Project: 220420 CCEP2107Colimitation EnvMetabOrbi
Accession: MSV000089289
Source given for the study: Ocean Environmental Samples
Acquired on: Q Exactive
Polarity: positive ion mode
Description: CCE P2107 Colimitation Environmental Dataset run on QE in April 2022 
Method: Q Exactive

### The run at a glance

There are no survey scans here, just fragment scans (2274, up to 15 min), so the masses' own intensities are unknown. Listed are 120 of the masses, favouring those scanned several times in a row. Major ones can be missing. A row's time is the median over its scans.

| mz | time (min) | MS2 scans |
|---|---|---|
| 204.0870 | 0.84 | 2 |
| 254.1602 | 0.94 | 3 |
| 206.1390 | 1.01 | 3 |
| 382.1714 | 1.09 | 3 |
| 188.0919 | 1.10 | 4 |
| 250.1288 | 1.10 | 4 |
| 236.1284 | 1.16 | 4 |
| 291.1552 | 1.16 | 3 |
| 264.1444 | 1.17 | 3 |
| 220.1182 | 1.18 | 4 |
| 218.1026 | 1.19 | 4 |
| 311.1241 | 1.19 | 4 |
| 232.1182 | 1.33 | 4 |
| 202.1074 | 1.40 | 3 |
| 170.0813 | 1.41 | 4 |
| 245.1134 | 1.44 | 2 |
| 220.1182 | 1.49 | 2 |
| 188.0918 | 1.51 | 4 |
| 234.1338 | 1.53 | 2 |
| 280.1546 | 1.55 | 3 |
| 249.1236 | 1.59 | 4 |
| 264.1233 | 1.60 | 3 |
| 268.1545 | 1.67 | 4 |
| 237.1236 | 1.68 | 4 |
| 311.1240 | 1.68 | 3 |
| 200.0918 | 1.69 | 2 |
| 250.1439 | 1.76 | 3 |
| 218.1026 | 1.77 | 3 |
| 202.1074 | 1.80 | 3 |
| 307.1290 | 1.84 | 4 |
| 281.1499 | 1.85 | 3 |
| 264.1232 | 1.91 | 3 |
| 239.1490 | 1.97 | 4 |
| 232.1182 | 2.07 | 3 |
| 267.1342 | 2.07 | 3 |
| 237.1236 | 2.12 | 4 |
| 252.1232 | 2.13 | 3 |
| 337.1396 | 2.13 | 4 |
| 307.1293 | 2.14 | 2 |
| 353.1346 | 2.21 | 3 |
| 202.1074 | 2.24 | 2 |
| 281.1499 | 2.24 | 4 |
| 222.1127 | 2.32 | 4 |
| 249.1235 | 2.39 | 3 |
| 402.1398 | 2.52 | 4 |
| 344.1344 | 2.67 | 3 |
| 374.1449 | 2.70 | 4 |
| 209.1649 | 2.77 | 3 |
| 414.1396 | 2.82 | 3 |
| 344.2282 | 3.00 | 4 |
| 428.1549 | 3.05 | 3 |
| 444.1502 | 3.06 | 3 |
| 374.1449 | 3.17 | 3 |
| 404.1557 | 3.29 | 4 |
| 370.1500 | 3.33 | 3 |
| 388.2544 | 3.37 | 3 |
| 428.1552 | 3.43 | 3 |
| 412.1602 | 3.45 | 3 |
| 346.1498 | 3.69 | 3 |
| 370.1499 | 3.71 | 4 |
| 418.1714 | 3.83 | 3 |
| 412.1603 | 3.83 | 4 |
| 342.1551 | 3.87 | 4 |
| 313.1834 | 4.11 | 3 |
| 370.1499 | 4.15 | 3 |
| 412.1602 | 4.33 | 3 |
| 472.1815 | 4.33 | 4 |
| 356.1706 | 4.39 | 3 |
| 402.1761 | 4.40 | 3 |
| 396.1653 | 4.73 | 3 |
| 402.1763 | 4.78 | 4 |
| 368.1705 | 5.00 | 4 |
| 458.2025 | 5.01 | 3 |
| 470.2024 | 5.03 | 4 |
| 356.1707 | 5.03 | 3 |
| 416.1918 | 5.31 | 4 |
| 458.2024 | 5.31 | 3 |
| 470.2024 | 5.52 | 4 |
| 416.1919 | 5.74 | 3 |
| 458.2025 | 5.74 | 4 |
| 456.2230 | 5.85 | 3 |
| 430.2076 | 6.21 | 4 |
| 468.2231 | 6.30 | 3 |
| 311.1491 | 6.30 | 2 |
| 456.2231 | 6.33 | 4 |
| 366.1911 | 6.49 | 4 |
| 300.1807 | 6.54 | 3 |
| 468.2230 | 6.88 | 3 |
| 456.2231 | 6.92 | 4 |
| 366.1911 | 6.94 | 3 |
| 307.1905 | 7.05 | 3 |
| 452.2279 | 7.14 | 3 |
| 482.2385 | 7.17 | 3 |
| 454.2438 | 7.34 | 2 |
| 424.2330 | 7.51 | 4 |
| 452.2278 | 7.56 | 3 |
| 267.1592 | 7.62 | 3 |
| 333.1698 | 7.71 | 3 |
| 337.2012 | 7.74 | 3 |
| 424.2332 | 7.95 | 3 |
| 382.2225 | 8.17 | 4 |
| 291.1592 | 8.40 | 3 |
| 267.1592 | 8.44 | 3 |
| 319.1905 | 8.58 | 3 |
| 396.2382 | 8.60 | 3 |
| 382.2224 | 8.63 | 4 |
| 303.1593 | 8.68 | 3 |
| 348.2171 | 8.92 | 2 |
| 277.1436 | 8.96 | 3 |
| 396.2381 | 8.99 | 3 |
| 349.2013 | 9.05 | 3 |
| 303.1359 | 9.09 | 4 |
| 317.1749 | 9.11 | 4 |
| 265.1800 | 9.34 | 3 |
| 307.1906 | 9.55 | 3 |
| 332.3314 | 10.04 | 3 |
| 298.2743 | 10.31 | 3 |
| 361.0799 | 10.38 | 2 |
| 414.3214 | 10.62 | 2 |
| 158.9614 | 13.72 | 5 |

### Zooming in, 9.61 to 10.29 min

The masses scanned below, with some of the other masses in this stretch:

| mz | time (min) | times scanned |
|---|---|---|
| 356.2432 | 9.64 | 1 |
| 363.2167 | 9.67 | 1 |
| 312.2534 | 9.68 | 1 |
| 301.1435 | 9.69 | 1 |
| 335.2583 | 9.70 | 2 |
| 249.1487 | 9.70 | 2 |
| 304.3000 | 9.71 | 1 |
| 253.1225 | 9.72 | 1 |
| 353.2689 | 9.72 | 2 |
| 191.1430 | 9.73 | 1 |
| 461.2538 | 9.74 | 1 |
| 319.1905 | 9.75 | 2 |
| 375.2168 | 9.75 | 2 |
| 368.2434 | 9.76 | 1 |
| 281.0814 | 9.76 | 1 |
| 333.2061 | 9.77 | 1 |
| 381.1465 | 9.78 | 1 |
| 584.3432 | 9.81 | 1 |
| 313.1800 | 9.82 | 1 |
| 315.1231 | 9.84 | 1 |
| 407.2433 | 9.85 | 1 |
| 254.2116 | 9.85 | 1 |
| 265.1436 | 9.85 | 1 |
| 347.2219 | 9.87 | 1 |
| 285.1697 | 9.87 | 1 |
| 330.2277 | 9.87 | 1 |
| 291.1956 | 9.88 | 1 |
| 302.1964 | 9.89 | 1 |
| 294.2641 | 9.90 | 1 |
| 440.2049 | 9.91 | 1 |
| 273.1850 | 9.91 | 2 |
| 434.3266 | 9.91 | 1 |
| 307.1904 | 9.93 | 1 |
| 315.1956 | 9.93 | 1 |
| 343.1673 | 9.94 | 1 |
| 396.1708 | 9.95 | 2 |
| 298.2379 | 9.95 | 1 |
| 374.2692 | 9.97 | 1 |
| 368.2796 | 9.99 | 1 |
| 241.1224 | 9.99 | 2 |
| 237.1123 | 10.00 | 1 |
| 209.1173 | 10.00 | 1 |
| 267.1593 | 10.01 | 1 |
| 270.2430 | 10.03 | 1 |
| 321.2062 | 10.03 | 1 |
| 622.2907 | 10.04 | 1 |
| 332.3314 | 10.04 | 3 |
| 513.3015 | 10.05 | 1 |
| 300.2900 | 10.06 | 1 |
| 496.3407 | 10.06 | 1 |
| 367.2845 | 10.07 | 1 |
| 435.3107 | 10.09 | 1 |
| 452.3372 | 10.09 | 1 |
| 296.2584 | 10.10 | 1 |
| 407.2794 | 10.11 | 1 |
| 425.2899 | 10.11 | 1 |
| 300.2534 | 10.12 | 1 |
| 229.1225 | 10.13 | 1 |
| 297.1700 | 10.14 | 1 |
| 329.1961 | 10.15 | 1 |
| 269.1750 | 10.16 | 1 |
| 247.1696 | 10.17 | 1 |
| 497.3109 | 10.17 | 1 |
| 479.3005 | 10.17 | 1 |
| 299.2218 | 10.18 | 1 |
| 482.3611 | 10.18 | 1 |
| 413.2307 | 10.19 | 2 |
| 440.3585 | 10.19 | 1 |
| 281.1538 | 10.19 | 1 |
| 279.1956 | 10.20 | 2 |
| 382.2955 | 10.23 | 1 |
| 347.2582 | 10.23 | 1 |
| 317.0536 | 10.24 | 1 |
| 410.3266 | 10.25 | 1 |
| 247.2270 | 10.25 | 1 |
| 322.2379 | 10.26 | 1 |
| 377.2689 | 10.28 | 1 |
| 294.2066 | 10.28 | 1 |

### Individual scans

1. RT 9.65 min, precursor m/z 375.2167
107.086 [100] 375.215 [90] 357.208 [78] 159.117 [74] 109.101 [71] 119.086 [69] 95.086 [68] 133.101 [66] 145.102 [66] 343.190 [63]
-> The ion is C22H31O5+.
Peaks:
375.215 C22H31O5+ precursor
343.190 C21H27O4+ (loss of CH4O)
159.117 C12H15+
119.086 C9H11+
109.101 C8H13+
107.086 C8H11+
95.086 C7H11+

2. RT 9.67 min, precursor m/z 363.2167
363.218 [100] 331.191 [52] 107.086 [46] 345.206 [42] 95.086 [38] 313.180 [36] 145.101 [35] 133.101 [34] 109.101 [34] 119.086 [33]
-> The ion is C21H31O5+.
Peaks:
363.218 C21H31O5+ precursor
345.206 C21H29O4+ (loss of H2O)
331.191 C20H27O4+ (loss of CH4O)
313.180 C20H25O3+
119.086 C9H11+
109.101 C8H13+
107.086 C8H11+
95.086 C7H11+

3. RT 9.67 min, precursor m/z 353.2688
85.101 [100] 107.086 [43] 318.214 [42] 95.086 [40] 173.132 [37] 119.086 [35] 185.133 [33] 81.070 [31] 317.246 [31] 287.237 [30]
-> Likely formula C21H36O4 ([M+H]+, ion C21H37O4+).
Peaks:
287.237 C20H31O+
185.133 C14H17+
173.132 C13H17+
119.086 C9H11+
107.086 C8H11+
95.086 C7H11+
85.101 C6H13+
81.070 C6H9+

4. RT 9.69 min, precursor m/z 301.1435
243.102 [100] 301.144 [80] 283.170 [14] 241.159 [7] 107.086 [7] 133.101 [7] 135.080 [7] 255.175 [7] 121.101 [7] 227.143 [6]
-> The ion is C18H21O4+.
Peaks:
301.144 C18H21O4+ precursor
243.102 C15H15O3+ (loss of C3H6O)
227.143 C16H19O+ (loss of C2H2O3)
135.080 C9H11O+ (loss of C9H10O3)
121.101 C9H13+ (loss of C9H8O4)
107.086 C8H11+ (loss of C10H10O4)

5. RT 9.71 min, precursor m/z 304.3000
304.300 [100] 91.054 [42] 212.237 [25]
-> The ion is C21H38N+. Likely class: Benzene and substituted derivatives.
Peaks:
304.300 C21H38N+ precursor
212.237 C14H30N+ (loss of C7H8)
91.054 C7H7+

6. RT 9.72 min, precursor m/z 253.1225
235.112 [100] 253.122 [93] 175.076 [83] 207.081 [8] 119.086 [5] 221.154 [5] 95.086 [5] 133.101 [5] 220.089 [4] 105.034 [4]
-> Likely formula C17H16O2 ([M+H]+, ion C17H17O2+).
Peaks:
253.122 C17H17O2+ precursor
235.112 C17H15O+ (loss of H2O)
207.081 C15H11O+ (loss of C2H6O)
175.076 C11H11O2+ (loss of C6H6)
119.086 C9H11+ (loss of C8H6O2)
105.034 C7H5O+ (loss of C10H12O)
95.086 C7H11+ (loss of C10H6O2)

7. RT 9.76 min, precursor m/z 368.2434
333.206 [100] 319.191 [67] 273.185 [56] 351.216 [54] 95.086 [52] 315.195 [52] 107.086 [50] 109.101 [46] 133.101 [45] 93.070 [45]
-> Likely formula C20H30O5 ([M+NH4]+, ion C20H34NO5+).
Peaks:
351.216 C20H31O5+ (loss of NH3)
333.206 C20H29O4+ (loss of H2O + NH3)
319.191 C19H27O4+
315.195 C20H27O3+ (loss of 2 H2O + NH3)
273.185 C18H25O2+
109.101 C8H13+
107.086 C8H11+
95.086 C7H11+
93.070 C7H9+

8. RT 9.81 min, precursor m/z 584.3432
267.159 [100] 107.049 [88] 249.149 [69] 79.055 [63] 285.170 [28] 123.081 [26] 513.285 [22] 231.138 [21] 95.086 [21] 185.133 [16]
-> Likely formula C30H46O10 ([M+NH4]+, ion C30H50NO10+).
Peaks:
513.285 C30H41O7+
285.170 C15H25O5+
267.159 C15H23O4+
249.149 C15H21O3+
231.138 C15H19O2+
185.133 C14H17+
123.081 C8H11O+
107.049 C7H7O+
95.086 C7H11+
79.055 C6H7+

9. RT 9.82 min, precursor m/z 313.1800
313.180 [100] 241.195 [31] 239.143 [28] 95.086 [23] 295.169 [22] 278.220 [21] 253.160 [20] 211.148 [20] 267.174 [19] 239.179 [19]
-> The ion is C20H25O3+.
Peaks:
313.180 C20H25O3+ precursor
295.169 C20H23O2+ (loss of H2O)
267.174 C19H23O+ (loss of CH2O2)
253.160 C18H21O+ (loss of C2H4O2)
241.195 C18H25+ (loss of C2O3)
239.179 C18H23+ (loss of C2H2O3)
239.143 C17H19O+ (loss of C3H6O2)
211.148 C16H19+ (loss of C4H6O3)
95.086 C7H11+

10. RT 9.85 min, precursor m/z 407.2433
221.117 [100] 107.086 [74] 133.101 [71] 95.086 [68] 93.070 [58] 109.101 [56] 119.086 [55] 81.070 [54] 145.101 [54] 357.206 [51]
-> Likely formula C23H34O6 ([M+H]+, ion C23H35O6+).
Peaks:
357.206 C22H29O4+
221.117 C13H17O3+ (loss of C10H18O3)
119.086 C9H11+
109.101 C8H13+
107.086 C8H11+
95.086 C7H11+
93.070 C7H9+
81.070 C6H9+

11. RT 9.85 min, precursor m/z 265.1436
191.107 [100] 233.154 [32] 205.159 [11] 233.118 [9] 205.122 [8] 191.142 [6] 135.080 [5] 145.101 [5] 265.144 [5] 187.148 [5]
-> Likely formula C15H20O4 ([M+H]+, ion C15H21O4+).
Peaks:
265.144 C15H21O4+ precursor
233.118 C14H17O3+ (loss of CH4O)
205.122 C13H17O2+ (loss of C2H4O2)
191.142 C13H19O+ (loss of C2H2O3)
191.107 C12H15O2+ (loss of C3H6O2)
187.148 C14H19+ (loss of CH2O4)
135.080 C9H11O+ (loss of C6H10O3)

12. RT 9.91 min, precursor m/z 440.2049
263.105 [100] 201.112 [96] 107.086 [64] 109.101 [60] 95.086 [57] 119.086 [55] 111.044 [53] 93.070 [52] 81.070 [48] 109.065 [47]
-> Ranked ion formulas (unconfirmed): C18H35NO9P+ 0.20; C23H31NNaO6+ 0.09. By mass alone: 119.086 C9H11+, 111.044 C6H7O2+, 109.101 C8H13+, 109.065 C7H9O+, 107.086 C8H11+, 95.086 C7H11+, 93.070 C7H9+, 81.070 C6H9+.

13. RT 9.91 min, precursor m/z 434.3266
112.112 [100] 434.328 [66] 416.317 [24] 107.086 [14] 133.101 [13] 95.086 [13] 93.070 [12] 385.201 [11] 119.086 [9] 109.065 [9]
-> The ion is C26H44NO4+.
Peaks:
434.328 C26H44NO4+ precursor
416.317 C26H42NO3+ (loss of H2O)
119.086 C9H11+
112.112 C7H14N+
109.065 C7H9O+
107.086 C8H11+
95.086 C7H11+
93.070 C7H9+

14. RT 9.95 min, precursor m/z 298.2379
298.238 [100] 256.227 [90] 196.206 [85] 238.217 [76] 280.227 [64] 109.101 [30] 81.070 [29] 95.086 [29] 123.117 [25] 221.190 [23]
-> The ion is C17H32NO3+.
Peaks:
298.238 C17H32NO3+ precursor
280.227 C17H30NO2+ (loss of H2O)
256.227 C15H30NO2+ (loss of C2H2O)
238.217 C15H28NO+ (loss of C2H4O2)
221.190 C15H25O+ (loss of C2H7NO2)
196.206 C13H26N+ (loss of C4H6O3)
123.117 C9H15+ (loss of C8H17NO3)
109.101 C8H13+ (loss of C9H19NO3)
95.086 C7H11+
81.070 C6H9+

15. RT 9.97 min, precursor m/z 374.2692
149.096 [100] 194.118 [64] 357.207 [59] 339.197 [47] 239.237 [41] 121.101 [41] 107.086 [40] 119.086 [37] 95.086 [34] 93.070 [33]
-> The ion is C23H36NO3+.
Peaks:
239.237 C16H31O+ (loss of C7H5NO2)
194.118 C11H16NO2+ (loss of C12H20O)
149.096 C10H13O+
121.101 C9H13+
119.086 C9H11+
107.086 C8H11+
95.086 C7H11+
93.070 C7H9+

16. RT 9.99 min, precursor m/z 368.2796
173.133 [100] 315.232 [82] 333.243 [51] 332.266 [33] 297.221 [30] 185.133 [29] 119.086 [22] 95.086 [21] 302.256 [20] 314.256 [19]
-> Likely formula C21H34O4 ([M+NH4]+, ion C21H38NO4+).
Peaks:
333.243 C21H33O3+ (loss of H2O + NH3)
315.232 C21H31O2+ (loss of 2 H2O + NH3)
297.221 C21H29O+
185.133 C14H17+
173.133 C13H17+
119.086 C9H11+
95.086 C7H11+

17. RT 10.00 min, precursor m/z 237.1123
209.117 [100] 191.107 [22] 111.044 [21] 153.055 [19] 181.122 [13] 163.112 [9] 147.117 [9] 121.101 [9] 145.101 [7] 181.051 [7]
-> The ion is C13H17O4+.
Peaks:
209.117 C12H17O3+ (loss of CO)
191.107 C12H15O2+ (loss of CH2O2)
181.122 C11H17O2+ (loss of C2O2)
163.112 C11H15O+ (loss of C2H2O3)
153.055 C8H9O3+ (loss of C5H8O)
147.117 C11H15+ (loss of C2H2O4)
121.101 C9H13+ (loss of C4H4O4)
111.044 C6H7O2+ (loss of C7H10O2)

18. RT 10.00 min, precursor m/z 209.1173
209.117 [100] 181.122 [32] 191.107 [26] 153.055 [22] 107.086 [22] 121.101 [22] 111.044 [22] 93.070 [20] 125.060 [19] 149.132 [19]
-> The ion is C12H17O3+.
Peaks:
209.117 C12H17O3+ precursor
191.107 C12H15O2+ (loss of H2O)
181.122 C11H17O2+ (loss of CO)
153.055 C8H9O3+ (loss of C4H8)
125.060 C7H9O2+ (loss of C5H8O)
121.101 C9H13+ (loss of C3H4O3)
111.044 C6H7O2+ (loss of C6H10O)
107.086 C8H11+ (loss of C4H6O3)
93.070 C7H9+ (loss of C5H8O3)

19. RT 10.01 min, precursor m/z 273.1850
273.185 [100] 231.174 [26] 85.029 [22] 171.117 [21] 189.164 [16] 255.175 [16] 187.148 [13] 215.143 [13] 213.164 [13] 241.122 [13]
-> The ion is C18H25O2+.
Peaks:
273.185 C18H25O2+ precursor
255.175 C18H23O+ (loss of H2O)
231.174 C16H23O+ (loss of C2H2O)
215.143 C15H19O+ (loss of C3H6O)
213.164 C16H21+ (loss of C2H4O2)
189.164 C14H21+ (loss of C4H4O2)
187.148 C14H19+ (loss of C4H6O2)
171.117 C13H15+ (loss of C5H10O2)
85.029 C4H5O2+ (loss of C14H20)

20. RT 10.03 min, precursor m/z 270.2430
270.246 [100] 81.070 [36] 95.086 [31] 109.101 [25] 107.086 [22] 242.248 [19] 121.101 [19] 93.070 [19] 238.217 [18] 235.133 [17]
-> The ion is C16H32NO2+.
Peaks:
270.246 C16H32NO2+ precursor
242.248 C15H32NO+ (loss of CO)
238.217 C15H28NO+ (loss of CH4O)
121.101 C9H13+
109.101 C8H13+ (loss of C8H19NO2)
107.086 C8H11+
95.086 C7H11+ (loss of C9H21NO2)
93.070 C7H9+
81.070 C6H9+ (loss of C10H23NO2)

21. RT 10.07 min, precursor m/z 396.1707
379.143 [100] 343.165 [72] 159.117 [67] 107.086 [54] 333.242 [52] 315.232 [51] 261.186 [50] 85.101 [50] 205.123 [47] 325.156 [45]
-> The ion is C18H32Cl2NO4+.
Peaks:
379.143 C18H29Cl2O4+ (loss of NH3)
261.186 C17H25O2+
205.123 C13H17O2+
159.117 C12H15+
107.086 C8H11+
85.101 C6H13+

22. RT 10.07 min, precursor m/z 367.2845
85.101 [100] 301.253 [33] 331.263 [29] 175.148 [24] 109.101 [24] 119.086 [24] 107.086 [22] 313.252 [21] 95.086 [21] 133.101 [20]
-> The ion is C22H39O4+.
Peaks:
331.263 C22H35O2+ (loss of 2 H2O)
313.252 C22H33O+ (loss of 3 H2O)
301.253 C21H33O+
175.148 C13H19+ (loss of C9H20O4)
119.086 C9H11+
109.101 C8H13+
107.086 C8H11+
95.086 C7H11+
85.101 C6H13+

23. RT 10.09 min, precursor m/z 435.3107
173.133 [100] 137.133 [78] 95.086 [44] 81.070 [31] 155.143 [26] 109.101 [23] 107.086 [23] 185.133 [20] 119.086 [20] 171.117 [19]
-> The ion is C26H43O5+.
Peaks:
185.133 C14H17+
173.133 C13H17+
171.117 C13H15+
155.143 C10H19O+
137.133 C10H17+
119.086 C9H11+
109.101 C8H13+
107.086 C8H11+
95.086 C7H11+
81.070 C6H9+

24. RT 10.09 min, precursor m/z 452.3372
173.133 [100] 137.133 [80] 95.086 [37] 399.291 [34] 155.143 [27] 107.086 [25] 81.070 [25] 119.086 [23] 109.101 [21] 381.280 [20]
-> The ion is C26H46NO5+.
Peaks:
399.291 C26H39O3+ (loss of 2 H2O + NH3)
381.280 C26H37O2+
173.133 C13H17+
155.143 C10H19O+
137.133 C10H17+
119.086 C9H11+
109.101 C8H13+
107.086 C8H11+
95.086 C7H11+
81.070 C6H9+

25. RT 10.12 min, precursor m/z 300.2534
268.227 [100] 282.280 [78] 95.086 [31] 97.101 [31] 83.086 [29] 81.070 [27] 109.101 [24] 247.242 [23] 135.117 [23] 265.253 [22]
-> The ion is C17H34NO3+.
Peaks:
268.227 C16H30NO2+ (loss of CH4O)
135.117 C10H15+
109.101 C8H13+ (loss of C9H21NO3)
97.101 C7H13+
95.086 C7H11+
83.086 C6H11+
81.070 C6H9+

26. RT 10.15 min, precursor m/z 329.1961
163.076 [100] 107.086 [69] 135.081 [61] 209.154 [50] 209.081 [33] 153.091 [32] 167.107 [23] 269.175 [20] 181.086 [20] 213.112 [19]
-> Likely formula C17H28O6 ([M+H]+, ion C17H29O6+).
Peaks:
269.175 C15H25O4+ (loss of C2H4O2)
213.112 C11H17O4+ (loss of C6H12O2)
209.154 C13H21O2+ (loss of C4H8O4)
181.086 C10H13O3+ (loss of C7H16O3)
167.107 C10H15O2+ (loss of C7H14O4)
163.076 C10H11O2+
153.091 C9H13O2+ (loss of C8H16O4)
135.081 C9H11O+ (loss of C8H18O5)
107.086 C8H11+

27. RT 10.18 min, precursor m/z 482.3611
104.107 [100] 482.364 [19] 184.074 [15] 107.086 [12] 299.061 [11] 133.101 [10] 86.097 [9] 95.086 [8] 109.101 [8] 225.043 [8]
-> A weak lead: PC O-16:0, C24H52NO6P, [M+H]+. This scan alone may not settle the call.
Peaks:
482.364 C24H53NO6P+ precursor
184.074 C5H15NO4P+
109.101 C8H13+
107.086 C8H11+
104.107 C5H14NO+
95.086 C7H11+
86.097 C5H12N+

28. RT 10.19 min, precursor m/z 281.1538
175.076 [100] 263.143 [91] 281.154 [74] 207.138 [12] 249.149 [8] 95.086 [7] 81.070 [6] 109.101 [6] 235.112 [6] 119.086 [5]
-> Likely formula C19H20O2 ([M+H]+, ion C19H21O2+).
Peaks:
281.154 C19H21O2+ precursor
263.143 C19H19O+ (loss of H2O)
235.112 C17H15O+ (loss of C2H6O)
175.076 C11H11O2+ (loss of C8H10)
119.086 C9H11+ (loss of C10H10O2)
109.101 C8H13+ (loss of C11H8O2)
95.086 C7H11+ (loss of C12H10O2)
81.070 C6H9+

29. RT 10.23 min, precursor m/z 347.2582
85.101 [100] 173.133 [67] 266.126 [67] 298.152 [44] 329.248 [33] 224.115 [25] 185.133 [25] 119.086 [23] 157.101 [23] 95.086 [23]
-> The ion is C22H35O3+.
Peaks:
329.248 C22H33O2+ (loss of H2O)
185.133 C14H17+ (loss of C8H18O3)
173.133 C13H17+ (loss of C9H18O3)
157.101 C12H13+ (loss of C10H22O3)
119.086 C9H11+
95.086 C7H11+
85.101 C6H13+

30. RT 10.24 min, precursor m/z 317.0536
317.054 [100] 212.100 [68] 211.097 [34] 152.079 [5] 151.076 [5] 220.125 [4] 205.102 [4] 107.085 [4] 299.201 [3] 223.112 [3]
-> By mass alone: 151.076 C9H11O2+, 107.085 C8H11+.

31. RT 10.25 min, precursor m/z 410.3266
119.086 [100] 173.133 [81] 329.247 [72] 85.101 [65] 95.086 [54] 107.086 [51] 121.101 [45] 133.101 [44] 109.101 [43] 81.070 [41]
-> Best ion formula, uncertain: C24H44NO4+.
Peaks:
173.133 C13H17+
121.101 C9H13+
119.086 C9H11+
109.101 C8H13+
107.086 C8H11+
95.086 C7H11+
85.101 C6H13+
81.070 C6H9+

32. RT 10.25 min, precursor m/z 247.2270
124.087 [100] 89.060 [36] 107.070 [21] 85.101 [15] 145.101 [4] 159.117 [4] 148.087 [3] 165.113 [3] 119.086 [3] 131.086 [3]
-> Likely formula C14H30O3 ([M+H]+, ion C14H31O3+).

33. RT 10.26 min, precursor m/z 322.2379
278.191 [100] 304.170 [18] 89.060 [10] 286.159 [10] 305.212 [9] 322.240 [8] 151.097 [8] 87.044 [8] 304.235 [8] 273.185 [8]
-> Likely formula C19H28O3 ([M+NH4]+, ion C19H32NO3+).

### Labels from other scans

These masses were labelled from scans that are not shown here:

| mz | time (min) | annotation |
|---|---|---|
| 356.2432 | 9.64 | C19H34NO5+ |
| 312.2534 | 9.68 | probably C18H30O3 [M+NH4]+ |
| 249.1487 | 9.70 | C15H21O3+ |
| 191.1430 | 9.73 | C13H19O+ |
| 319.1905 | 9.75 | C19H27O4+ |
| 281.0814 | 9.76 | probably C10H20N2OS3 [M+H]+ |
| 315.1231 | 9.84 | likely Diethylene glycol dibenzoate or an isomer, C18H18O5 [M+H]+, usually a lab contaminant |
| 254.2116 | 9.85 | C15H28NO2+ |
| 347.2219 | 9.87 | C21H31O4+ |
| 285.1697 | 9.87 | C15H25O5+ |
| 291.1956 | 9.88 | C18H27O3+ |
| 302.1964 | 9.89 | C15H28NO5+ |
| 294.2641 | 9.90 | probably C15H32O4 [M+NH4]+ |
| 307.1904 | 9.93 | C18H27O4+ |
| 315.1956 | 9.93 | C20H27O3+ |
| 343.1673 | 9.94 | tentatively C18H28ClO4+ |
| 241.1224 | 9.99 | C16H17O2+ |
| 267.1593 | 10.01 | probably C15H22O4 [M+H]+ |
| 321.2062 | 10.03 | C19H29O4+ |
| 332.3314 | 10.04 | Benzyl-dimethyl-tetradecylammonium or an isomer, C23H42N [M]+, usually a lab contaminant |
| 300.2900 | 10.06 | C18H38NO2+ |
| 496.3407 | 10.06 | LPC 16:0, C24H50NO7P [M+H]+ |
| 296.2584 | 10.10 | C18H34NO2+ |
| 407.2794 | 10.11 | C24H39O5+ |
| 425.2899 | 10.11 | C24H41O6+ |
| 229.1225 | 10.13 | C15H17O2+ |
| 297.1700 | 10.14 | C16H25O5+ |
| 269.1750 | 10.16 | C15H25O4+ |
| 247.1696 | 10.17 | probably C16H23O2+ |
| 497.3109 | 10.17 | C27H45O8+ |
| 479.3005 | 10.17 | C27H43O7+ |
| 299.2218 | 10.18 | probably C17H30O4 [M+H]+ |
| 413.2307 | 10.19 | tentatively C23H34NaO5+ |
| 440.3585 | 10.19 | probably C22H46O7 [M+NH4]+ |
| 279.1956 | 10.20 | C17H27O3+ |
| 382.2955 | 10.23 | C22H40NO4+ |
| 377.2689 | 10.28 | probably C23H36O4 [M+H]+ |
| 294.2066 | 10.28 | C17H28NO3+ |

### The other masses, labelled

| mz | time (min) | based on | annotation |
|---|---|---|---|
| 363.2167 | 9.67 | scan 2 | C21H31O5+ |
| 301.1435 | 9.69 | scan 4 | C18H21O4+ |
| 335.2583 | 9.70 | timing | probably [M+H-H2O]+ of the molecule that gives 353.2689 (C21H36O4) |
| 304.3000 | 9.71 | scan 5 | C21H38N+ |
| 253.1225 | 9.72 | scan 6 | probably C17H16O2 [M+H]+ |
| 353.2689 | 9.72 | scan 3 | probably C21H36O4 [M+H]+ |
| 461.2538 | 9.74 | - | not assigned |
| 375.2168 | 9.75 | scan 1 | C22H31O5+ |
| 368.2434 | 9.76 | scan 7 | probably C20H30O5 [M+NH4]+ |
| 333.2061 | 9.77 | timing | probably [M+H-H2O]+ of the molecule that gives 368.2434 (C20H30O5) |
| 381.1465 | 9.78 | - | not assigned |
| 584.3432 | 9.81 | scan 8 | probably C30H46O10 [M+NH4]+ |
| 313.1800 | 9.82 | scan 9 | C20H25O3+ |
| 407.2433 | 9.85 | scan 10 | probably C23H34O6 [M+H]+ |
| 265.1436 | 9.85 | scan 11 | probably C15H20O4 [M+H]+ |
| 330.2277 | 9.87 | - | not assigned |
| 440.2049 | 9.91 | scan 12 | not assigned |
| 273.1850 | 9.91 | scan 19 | C18H25O2+ |
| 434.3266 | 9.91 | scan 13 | C26H44NO4+ |
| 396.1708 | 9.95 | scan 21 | C18H32Cl2NO4+ |
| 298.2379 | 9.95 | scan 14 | C17H32NO3+ |
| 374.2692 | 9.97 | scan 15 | C23H36NO3+ |
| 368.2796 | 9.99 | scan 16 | probably C21H34O4 [M+NH4]+ |
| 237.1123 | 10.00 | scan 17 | C13H17O4+ |
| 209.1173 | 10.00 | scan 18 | C12H17O3+ |
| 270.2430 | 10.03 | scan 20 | C16H32NO2+ |
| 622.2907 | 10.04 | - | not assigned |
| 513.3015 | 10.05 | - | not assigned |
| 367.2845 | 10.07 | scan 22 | C22H39O4+ |
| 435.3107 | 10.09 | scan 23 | C26H43O5+ |
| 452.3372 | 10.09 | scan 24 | C26H46NO5+ |
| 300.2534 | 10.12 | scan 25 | C17H34NO3+ |
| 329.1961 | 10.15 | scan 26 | probably C17H28O6 [M+H]+ |
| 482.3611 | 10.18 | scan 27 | tentatively PC O-16:0, C24H52NO6P [M+H]+ |
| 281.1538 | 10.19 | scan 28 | probably C19H20O2 [M+H]+ |
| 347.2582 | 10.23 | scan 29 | C22H35O3+ |
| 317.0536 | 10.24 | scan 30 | not assigned |
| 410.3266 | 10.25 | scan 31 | tentatively C24H44NO4+ |
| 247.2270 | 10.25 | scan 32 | probably C14H30O3 [M+H]+ |
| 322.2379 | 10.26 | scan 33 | probably C19H28O3 [M+NH4]+ |

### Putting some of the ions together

- At 9.72 min, 2 masses probably come from one molecule, C21H36O4: 353.2689 [M+H]+ and 335.2583 [M+H-H2O]+.
- At 9.76 min, 2 masses probably come from one molecule, C20H30O5: 368.2434 [M+NH4]+ and 333.2061 [M+H-H2O]+.